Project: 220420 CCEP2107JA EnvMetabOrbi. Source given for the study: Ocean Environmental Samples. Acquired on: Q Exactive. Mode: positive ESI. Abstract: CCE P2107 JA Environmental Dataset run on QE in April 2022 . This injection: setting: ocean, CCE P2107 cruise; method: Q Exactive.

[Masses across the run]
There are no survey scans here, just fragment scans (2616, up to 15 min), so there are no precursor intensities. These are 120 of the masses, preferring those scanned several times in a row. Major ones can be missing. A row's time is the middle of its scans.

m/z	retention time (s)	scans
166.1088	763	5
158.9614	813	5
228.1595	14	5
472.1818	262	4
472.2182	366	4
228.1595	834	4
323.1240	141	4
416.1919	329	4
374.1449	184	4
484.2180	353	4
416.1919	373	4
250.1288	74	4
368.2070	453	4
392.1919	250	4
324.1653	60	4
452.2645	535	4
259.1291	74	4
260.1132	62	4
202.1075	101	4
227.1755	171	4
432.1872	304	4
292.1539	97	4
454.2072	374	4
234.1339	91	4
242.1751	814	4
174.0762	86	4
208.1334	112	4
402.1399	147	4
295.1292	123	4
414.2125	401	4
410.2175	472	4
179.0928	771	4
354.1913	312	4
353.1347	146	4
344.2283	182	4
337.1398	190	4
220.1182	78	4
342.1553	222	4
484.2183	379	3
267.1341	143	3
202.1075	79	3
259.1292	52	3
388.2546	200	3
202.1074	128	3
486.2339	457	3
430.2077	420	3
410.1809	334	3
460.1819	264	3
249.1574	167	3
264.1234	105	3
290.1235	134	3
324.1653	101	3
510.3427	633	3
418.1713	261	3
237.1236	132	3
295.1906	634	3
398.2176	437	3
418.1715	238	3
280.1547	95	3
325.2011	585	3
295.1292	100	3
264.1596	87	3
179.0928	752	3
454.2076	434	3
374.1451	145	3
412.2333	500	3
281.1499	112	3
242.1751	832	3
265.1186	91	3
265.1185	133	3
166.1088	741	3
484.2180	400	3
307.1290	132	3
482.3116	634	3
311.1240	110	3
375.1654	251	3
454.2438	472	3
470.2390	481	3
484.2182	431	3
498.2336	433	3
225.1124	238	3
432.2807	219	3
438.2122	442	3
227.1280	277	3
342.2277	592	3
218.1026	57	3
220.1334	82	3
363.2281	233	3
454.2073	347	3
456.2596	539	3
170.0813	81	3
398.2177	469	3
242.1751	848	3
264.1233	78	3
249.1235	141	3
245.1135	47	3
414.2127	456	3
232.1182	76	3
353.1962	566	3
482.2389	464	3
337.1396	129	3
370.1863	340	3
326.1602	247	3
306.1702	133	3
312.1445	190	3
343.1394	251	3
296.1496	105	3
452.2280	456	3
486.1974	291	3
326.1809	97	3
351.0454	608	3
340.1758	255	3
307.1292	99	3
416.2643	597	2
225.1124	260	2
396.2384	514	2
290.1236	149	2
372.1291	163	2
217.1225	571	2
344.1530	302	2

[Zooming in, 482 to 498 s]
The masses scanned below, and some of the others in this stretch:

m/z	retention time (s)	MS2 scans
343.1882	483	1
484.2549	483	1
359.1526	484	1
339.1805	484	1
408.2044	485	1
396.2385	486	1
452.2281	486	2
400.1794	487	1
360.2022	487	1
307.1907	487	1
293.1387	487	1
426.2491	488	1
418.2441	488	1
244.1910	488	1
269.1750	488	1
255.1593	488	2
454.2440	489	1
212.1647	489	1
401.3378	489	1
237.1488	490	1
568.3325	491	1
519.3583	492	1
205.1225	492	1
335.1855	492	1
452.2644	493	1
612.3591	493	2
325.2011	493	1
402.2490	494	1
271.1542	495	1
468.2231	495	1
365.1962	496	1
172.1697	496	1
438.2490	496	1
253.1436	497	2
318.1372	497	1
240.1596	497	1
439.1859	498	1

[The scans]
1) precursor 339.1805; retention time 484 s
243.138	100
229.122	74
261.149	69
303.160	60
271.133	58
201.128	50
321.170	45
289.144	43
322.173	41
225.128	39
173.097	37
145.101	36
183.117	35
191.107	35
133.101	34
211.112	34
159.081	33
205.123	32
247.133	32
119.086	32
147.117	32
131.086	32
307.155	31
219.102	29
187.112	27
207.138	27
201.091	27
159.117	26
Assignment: The ion is C18H27O6+. (p = 1.00).
Peak assignments:
  119.086 C9H11+
  131.086 C10H11+
  145.101 C11H13+
  147.117 C11H15+
  159.081 C11H11O+
  159.117 C12H15+
  173.097 C12H13O+
  183.117 C14H15+
  187.112 C13H15O+
  191.107 C12H15O2+
  201.128 C14H17O+
  205.123 C13H17O2+
  207.138 C13H19O2+
  211.112 C15H15O+
  219.102 C13H15O3+
  225.128 C16H17O+
  229.122 C15H17O2+
  243.138 C16H19O2+
  247.133 C15H19O3+
  261.149 C16H21O3+
  271.133 C17H19O3+
  289.144 C17H21O4+
  303.160 C18H23O4+
  307.155 C17H23O5+
  321.170 C18H25O5+

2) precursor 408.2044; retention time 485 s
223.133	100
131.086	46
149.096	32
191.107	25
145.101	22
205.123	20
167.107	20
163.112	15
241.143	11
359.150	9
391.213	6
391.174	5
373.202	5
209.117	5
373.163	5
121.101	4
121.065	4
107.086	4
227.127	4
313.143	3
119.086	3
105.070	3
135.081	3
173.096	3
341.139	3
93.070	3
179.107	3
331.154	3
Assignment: Fragments with one fitting formula: 167.107 C10H15O2+, 163.112 C11H15O+, 149.096 C10H13O+, 145.101 C11H13+, 131.086 C10H11+. Candidate ion formulas, none certain: C20H31N3O4P+ 0.15; C18H34NO7S+ 0.12. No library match.

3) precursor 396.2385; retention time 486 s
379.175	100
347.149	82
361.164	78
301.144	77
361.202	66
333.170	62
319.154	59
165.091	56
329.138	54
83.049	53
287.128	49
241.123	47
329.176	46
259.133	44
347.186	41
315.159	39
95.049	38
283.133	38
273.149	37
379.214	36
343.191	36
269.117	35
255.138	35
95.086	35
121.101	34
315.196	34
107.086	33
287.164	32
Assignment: Ion C21H34NO6+, likely [M+NH4]+ of C21H30O6; structure open. (p = 0.95).
Peak assignments:
  83.049 C5H7O+
  95.049 C6H7O+
  95.086 C7H11+
  107.086 C8H11+
  121.101 C9H13+
  165.091 C10H13O2+
  283.133 C18H19O3+
  287.164 C18H23O3+
  301.144 C18H21O4+
  315.159 C19H23O4+
  315.196 C20H27O3+
  319.154 C18H23O5+
  329.176 C20H25O4+
  333.170 C19H25O5+
  343.191 C21H27O4+
  347.186 C20H27O5+
  361.202 C21H29O5+

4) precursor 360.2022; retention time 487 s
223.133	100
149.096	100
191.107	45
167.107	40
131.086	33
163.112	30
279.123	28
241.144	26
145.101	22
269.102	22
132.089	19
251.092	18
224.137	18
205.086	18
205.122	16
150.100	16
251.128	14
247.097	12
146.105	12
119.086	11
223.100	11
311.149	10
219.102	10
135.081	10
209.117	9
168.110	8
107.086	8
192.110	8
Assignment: Ion C17H30NO7+, likely [M+NH4]+ of C17H26O7; structure open. (p = 1.00).
Peak assignments:
  107.086 C8H11+
  119.086 C9H11+
  131.086 C10H11+
  135.081 C9H11O+
  145.101 C11H13+
  149.096 C10H13O+
  163.112 C11H15O+
  167.107 C10H15O2+
  191.107 C12H15O2+
  209.117 C12H17O3+
  223.133 C13H19O3+
  241.144 C13H21O4+
  247.097 C14H15O4+
  251.128 C14H19O4+
  279.123 C15H19O5+
  311.149 C16H23O6+

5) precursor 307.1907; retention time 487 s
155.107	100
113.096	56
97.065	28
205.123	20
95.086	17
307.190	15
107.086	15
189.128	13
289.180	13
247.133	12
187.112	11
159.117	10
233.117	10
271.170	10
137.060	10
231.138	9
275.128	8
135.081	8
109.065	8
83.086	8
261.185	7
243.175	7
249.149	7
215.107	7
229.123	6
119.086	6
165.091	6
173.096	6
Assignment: The ion is C18H27O4+. (p = 1.00).
Peak assignments:
  83.086 C6H11+
  95.086 C7H11+
  97.065 C6H9O+
  107.086 C8H11+
  109.065 C7H9O+
  113.096 C7H13O+
  119.086 C9H11+
  135.081 C9H11O+
  137.060 C8H9O2+
  155.107 C9H15O2+
  159.117 C12H15+
  165.091 C10H13O2+
  173.096 C12H13O+
  187.112 C13H15O+
  189.128 C13H17O+
  205.123 C13H17O2+
  229.123 C15H17O2+
  231.138 C15H19O2+
  233.117 C14H17O3+
  243.175 C17H23O+
  247.133 C15H19O3+
  249.149 C15H21O3+
  261.185 C17H25O2+
  271.170 C18H23O2+
  289.180 C18H25O3+
  307.190 precursor

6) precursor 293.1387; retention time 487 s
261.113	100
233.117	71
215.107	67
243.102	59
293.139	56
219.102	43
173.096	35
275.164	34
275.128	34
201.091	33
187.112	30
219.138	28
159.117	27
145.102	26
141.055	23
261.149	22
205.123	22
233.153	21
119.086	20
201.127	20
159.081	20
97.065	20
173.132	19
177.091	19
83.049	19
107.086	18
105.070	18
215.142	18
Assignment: The ion is C16H21O5+. (p = 1.00).
Peak assignments:
  83.049 C5H7O+
  97.065 C6H9O+
  105.070 C8H9+
  107.086 C8H11+
  119.086 C9H11+
  141.055 C7H9O3+
  145.102 C11H13+
  159.081 C11H11O+
  159.117 C12H15+
  173.096 C12H13O+
  173.132 C13H17+
  177.091 C11H13O2+
  187.112 C13H15O+
  201.091 C13H13O2+
  201.127 C14H17O+
  205.123 C13H17O2+
  215.107 C14H15O2+
  219.102 C13H15O3+
  219.138 C14H19O2+
  233.117 C14H17O3+
  243.102 C15H15O3+
  261.113 C15H17O4+
  275.128 C16H19O4+
  293.139 precursor

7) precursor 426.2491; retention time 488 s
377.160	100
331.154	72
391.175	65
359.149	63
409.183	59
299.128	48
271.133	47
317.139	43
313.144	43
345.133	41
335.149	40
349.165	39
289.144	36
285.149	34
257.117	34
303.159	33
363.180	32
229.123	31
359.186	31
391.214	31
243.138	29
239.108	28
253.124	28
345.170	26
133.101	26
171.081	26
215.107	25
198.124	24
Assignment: Ion C22H36NO7+, likely [M+NH4]+ of C22H32O7; structure open. Much of the strong signal is not assigned to this ion.

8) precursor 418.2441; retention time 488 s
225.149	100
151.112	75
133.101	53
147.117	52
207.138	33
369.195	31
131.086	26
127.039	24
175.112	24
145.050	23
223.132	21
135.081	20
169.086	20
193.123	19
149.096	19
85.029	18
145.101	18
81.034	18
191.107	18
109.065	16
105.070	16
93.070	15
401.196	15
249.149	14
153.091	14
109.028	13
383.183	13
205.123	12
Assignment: Ion C20H36NO8+, likely [M+NH4]+ of C20H32O8; structure open. (p = 0.98).
Peak assignments:
  81.034 C5H5O+
  85.029 C4H5O2+
  93.070 C7H9+
  105.070 C8H9+
  109.028 C6H5O2+
  109.065 C7H9O+
  127.039 C6H7O3+
  131.086 C10H11+
  135.081 C9H11O+
  145.050 C6H9O4+
  145.101 C11H13+
  147.117 C11H15+
  149.096 C10H13O+
  151.112 C10H15O+
  153.091 C9H13O2+
  169.086 C9H13O3+
  175.112 C12H15O+
  191.107 C12H15O2+
  193.123 C12H17O2+
  205.123 C13H17O2+
  207.138 C13H19O2+
  225.149 C13H21O3+

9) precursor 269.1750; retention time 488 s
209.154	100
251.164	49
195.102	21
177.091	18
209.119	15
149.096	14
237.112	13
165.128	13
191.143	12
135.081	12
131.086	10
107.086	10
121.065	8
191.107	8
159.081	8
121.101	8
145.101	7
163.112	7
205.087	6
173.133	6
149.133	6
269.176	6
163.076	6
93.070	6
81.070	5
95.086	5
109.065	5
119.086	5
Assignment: Ion C15H25O4+, likely [M+H]+ of C15H24O4; structure open. (p = 0.91).
Peak assignments:
  81.070 C6H9+
  93.070 C7H9+
  95.086 C7H11+
  107.086 C8H11+
  109.065 C7H9O+
  119.086 C9H11+
  121.065 C8H9O+
  121.101 C9H13+
  131.086 C10H11+
  135.081 C9H11O+
  145.101 C11H13+
  149.096 C10H13O+
  149.133 C11H17+
  163.112 C11H15O+
  165.128 C11H17O+
  173.133 C13H17+
  191.107 C12H15O2+
  191.143 C13H19O+
  195.102 C11H15O3+
  209.154 C13H21O2+
  251.164 C15H23O3+
  269.176 precursor

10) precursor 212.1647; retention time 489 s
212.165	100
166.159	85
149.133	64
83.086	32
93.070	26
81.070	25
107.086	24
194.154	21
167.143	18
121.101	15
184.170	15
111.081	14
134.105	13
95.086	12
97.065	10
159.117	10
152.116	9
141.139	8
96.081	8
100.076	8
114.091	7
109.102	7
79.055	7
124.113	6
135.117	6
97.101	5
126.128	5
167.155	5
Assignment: The ion is C12H22NO2+. (p = 1.00).
Peak assignments:
  79.055 C6H7+
  81.070 C6H9+
  83.086 C6H11+
  93.070 C7H9+
  95.086 C7H11+
  96.081 C6H10N+
  97.065 C6H9O+
  97.101 C7H13+
  100.076 C5H10NO+
  107.086 C8H11+
  109.102 C8H13+
  111.081 C7H11O+
  114.091 C6H12NO+
  121.101 C9H13+
  124.113 C8H14N+
  126.128 C8H16N+
  135.117 C10H15+
  149.133 C11H17+
  159.117 C12H15+
  166.159 C11H20N+
  167.143 C11H19O+
  184.170 C11H22NO+
  194.154 C12H20NO+
  212.165 precursor

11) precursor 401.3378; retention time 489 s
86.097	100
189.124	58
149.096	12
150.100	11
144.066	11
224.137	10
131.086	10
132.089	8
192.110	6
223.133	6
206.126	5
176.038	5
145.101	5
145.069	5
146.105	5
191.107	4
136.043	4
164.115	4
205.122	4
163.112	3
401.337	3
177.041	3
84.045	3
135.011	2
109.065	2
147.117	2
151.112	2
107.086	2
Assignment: Candidate ion formulas, none certain: C22H45N2O4+ 0.58. If right, neutral C22H44N2O4, [M+H]+. Assuming C22H45N2O4+: fragments: 191.107 C12H15O2+, 189.124 C8H17N2O3+, 149.096 C10H13O+, 145.101 C11H13+, 144.066 C6H10NO3+, 131.086 C10H11+, 86.097 C5H12N+. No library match.

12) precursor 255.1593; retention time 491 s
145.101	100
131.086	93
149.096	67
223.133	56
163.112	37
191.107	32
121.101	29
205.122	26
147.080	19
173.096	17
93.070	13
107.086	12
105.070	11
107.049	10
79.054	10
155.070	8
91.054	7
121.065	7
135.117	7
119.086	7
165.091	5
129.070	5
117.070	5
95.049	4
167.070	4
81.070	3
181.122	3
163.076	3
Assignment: Ion C14H23O4+, likely [M+H]+ of C14H22O4; structure open. (p = 0.97).
Peak assignments:
  79.054 C6H7+
  91.054 C7H7+
  93.070 C7H9+
  95.049 C6H7O+
  105.070 C8H9+
  107.049 C7H7O+
  107.086 C8H11+
  117.070 C9H9+
  119.086 C9H11+
  121.065 C8H9O+
  121.101 C9H13+
  129.070 C10H9+
  131.086 C10H11+
  135.117 C10H15+
  145.101 C11H13+
  149.096 C10H13O+
  155.070 C8H11O3+
  163.112 C11H15O+
  165.091 C10H13O2+
  173.096 C12H13O+
  191.107 C12H15O2+
  205.122 C13H17O2+
  223.133 C13H19O3+

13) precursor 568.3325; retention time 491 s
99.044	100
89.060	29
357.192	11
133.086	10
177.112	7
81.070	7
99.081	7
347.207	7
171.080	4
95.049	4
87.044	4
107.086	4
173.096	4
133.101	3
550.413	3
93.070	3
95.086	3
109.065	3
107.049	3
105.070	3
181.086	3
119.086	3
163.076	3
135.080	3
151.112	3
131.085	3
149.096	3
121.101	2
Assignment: Ion C26H50NO12+, likely [M+NH4]+ of C26H46O12; structure open. (p = 0.77).
Peak assignments:
  81.070 C6H9+
  89.060 C4H9O2+
  99.044 C5H7O2+
  99.081 C6H11O+
  171.080 C12H11O+
  177.112 C8H17O4+
  347.207 C17H31O7+

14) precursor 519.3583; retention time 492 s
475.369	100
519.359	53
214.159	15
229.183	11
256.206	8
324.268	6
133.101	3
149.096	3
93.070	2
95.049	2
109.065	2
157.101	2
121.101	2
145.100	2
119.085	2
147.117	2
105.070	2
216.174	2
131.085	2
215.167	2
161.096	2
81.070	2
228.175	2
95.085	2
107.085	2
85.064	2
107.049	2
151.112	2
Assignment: Ion C33H47N2O3+, likely [M+H]+ of C33H46N2O3; structure open. (p = 0.70).
Peak assignments:
  214.159 C15H20N+
  229.183 C16H23N+•
  256.206 C18H26N+
  324.268 C23H34N+
  475.369 C32H47N2O+
  519.359 precursor

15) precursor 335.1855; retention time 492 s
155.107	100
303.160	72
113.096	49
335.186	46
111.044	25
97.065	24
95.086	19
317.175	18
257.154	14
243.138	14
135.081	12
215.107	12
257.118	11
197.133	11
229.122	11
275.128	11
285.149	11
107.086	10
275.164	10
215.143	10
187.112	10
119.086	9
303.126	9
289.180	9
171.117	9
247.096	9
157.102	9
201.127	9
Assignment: The ion is C19H27O5+. (p = 1.00).
Peak assignments:
  95.086 C7H11+
  97.065 C6H9O+
  107.086 C8H11+
  111.044 C6H7O2+
  113.096 C7H13O+
  119.086 C9H11+
  135.081 C9H11O+
  155.107 C9H15O2+
  157.102 C12H13+
  171.117 C13H15+
  187.112 C13H15O+
  197.133 C15H17+
  201.127 C14H17O+
  215.107 C14H15O2+
  215.143 C15H19O+
  229.122 C15H17O2+
  243.138 C16H19O2+
  247.096 C14H15O4+
  257.118 C16H17O3+
  257.154 C17H21O2+
  275.128 C16H19O4+
  275.164 C17H23O3+
  285.149 C18H21O3+
  289.180 C18H25O3+
  303.160 C18H23O4+
  317.175 C19H25O4+
  335.186 precursor

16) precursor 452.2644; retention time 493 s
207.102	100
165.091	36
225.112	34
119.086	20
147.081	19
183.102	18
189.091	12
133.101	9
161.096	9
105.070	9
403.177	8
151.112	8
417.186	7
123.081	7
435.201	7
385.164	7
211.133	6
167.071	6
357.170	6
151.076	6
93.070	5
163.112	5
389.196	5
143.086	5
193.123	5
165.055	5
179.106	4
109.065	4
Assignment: The ion is C24H38NO7+. (p = 0.99).
Peak assignments:
  93.070 C7H9+
  105.070 C8H9+
  109.065 C7H9O+
  119.086 C9H11+
  123.081 C8H11O+
  143.086 C11H11+
  147.081 C10H11O+
  151.076 C9H11O2+
  151.112 C10H15O+
  161.096 C11H13O+
  163.112 C11H15O+
  165.055 C9H9O3+
  165.091 C10H13O2+
  167.071 C9H11O3+
  179.106 C11H15O2+
  183.102 C10H15O3+
  189.091 C12H13O2+
  193.123 C12H17O2+
  207.102 C12H15O3+
  211.133 C12H19O3+
  225.112 C12H17O4+
  357.170 C21H25O5+
  389.196 C22H29O6+

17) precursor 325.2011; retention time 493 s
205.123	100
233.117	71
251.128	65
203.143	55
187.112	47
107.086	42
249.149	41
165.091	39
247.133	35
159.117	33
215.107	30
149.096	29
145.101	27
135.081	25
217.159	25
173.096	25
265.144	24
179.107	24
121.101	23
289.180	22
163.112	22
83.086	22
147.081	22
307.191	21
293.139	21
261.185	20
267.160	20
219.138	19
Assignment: The ion is C18H29O5+. (p = 0.99).
Peak assignments:
  83.086 C6H11+
  107.086 C8H11+
  121.101 C9H13+
  135.081 C9H11O+
  145.101 C11H13+
  147.081 C10H11O+
  149.096 C10H13O+
  159.117 C12H15+
  163.112 C11H15O+
  165.091 C10H13O2+
  173.096 C12H13O+
  179.107 C11H15O2+
  203.143 C14H19O+
  205.123 C13H17O2+
  217.159 C15H21O+
  219.138 C14H19O2+
  247.133 C15H19O3+
  249.149 C15H21O3+
  251.128 C14H19O4+
  261.185 C17H25O2+
  265.144 C15H21O4+
  267.160 C15H23O4+
  289.180 C18H25O3+
  307.191 C18H27O4+

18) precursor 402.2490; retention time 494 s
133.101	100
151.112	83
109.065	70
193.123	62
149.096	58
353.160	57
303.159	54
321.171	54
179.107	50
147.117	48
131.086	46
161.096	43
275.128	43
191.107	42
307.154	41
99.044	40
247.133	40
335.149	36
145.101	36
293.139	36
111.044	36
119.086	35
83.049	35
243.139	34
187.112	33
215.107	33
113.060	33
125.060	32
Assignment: Ion C20H36NO7+, likely [M+NH4]+ of C20H32O7; structure open. (p = 0.95).
Peak assignments:
  83.049 C5H7O+
  99.044 C5H7O2+
  109.065 C7H9O+
  111.044 C6H7O2+
  113.060 C6H9O2+
  119.086 C9H11+
  125.060 C7H9O2+
  131.086 C10H11+
  145.101 C11H13+
  147.117 C11H15+
  149.096 C10H13O+
  151.112 C10H15O+
  161.096 C11H13O+
  179.107 C11H15O2+
  187.112 C13H15O+
  191.107 C12H15O2+
  193.123 C12H17O2+
  215.107 C14H15O2+
  303.159 C18H23O4+
  307.154 C17H23O5+
  321.171 C18H25O5+

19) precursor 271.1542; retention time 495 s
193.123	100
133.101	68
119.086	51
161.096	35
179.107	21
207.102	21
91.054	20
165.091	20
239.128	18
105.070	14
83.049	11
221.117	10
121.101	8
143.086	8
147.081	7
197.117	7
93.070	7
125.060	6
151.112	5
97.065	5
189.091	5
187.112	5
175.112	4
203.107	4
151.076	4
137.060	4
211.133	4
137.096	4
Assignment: The ion is C14H23O5+. (p = 1.00).
Peak assignments:
  83.049 C5H7O+
  91.054 C7H7+
  93.070 C7H9+
  97.065 C6H9O+
  105.070 C8H9+
  119.086 C9H11+
  121.101 C9H13+
  125.060 C7H9O2+
  137.060 C8H9O2+
  143.086 C11H11+
  147.081 C10H11O+
  151.076 C9H11O2+
  151.112 C10H15O+
  161.096 C11H13O+
  165.091 C10H13O2+
  175.112 C12H15O+
  179.107 C11H15O2+
  187.112 C13H15O+
  189.091 C12H13O2+
  193.123 C12H17O2+
  197.117 C11H17O3+
  203.107 C13H15O2+
  207.102 C12H15O3+
  221.117 C13H17O3+
  239.128 C13H19O4+

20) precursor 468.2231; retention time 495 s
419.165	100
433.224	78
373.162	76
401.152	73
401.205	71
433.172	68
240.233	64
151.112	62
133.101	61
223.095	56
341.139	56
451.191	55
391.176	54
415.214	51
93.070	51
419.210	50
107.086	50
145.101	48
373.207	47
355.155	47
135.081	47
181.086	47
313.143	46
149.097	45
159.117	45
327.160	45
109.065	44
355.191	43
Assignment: The ion is C23H34NO9+. This scan alone may not settle the call. (p = 0.98).
Peak assignments:
  93.070 C7H9+
  107.086 C8H11+
  109.065 C7H9O+
  135.081 C9H11O+
  145.101 C11H13+
  149.097 C10H13O+
  151.112 C10H15O+
  159.117 C12H15+
  181.086 C10H13O3+
  240.233 C15H30NO+
  327.160 C20H23O4+
  341.139 C20H21O5+
  355.155 C21H23O5+
  355.191 C22H27O4+
  391.176 C21H27O7+
  401.205 C19H31NO8+•

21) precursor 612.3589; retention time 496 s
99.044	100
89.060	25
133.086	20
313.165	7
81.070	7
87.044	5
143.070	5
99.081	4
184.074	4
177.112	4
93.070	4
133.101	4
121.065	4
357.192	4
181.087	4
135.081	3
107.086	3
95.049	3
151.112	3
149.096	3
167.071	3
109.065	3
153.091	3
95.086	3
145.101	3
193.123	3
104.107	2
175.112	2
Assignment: Ion C28H54NO13+, likely [M+NH4]+ of C28H50O13; structure open. (p = 0.96).
Peak assignments:
  81.070 C6H9+
  87.044 C4H7O2+
  89.060 C4H9O2+
  99.044 C5H7O2+
  99.081 C6H11O+
  143.070 C7H11O3+
  313.165 C16H25O6+

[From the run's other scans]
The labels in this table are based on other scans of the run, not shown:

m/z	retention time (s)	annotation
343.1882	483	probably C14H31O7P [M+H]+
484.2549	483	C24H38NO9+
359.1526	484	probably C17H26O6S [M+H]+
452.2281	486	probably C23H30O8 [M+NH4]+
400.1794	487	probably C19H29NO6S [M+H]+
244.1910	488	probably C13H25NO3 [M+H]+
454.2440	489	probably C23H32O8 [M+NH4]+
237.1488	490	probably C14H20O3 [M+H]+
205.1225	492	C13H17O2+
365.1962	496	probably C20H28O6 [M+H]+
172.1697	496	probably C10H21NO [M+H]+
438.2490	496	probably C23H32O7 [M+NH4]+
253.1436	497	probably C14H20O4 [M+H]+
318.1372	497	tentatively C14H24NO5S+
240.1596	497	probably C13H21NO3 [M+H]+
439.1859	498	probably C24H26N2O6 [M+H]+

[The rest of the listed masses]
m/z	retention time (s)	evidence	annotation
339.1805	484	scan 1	C18H27O6+
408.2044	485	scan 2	not assigned
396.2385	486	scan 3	probably C21H30O6 [M+NH4]+
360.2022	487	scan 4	probably C17H26O7 [M+NH4]+
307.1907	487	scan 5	C18H27O4+
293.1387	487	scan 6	C16H21O5+
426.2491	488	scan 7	probably C22H32O7 [M+NH4]+ (the spectrum may be mixed)
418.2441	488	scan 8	probably C20H32O8 [M+NH4]+
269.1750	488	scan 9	probably C15H24O4 [M+H]+
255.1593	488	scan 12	probably C14H22O4 [M+H]+
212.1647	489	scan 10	C12H22NO2+
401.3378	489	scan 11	not assigned
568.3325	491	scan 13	probably C26H46O12 [M+NH4]+
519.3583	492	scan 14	probably C33H46N2O3 [M+H]+
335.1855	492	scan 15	C19H27O5+
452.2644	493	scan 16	C24H38NO7+
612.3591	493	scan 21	probably C28H50O13 [M+NH4]+
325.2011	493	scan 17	C18H29O5+
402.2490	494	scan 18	probably C20H32O7 [M+NH4]+
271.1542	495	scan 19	C14H23O5+
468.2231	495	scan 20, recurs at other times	probably C23H34NO9+ (perhaps background, or a peak's tail)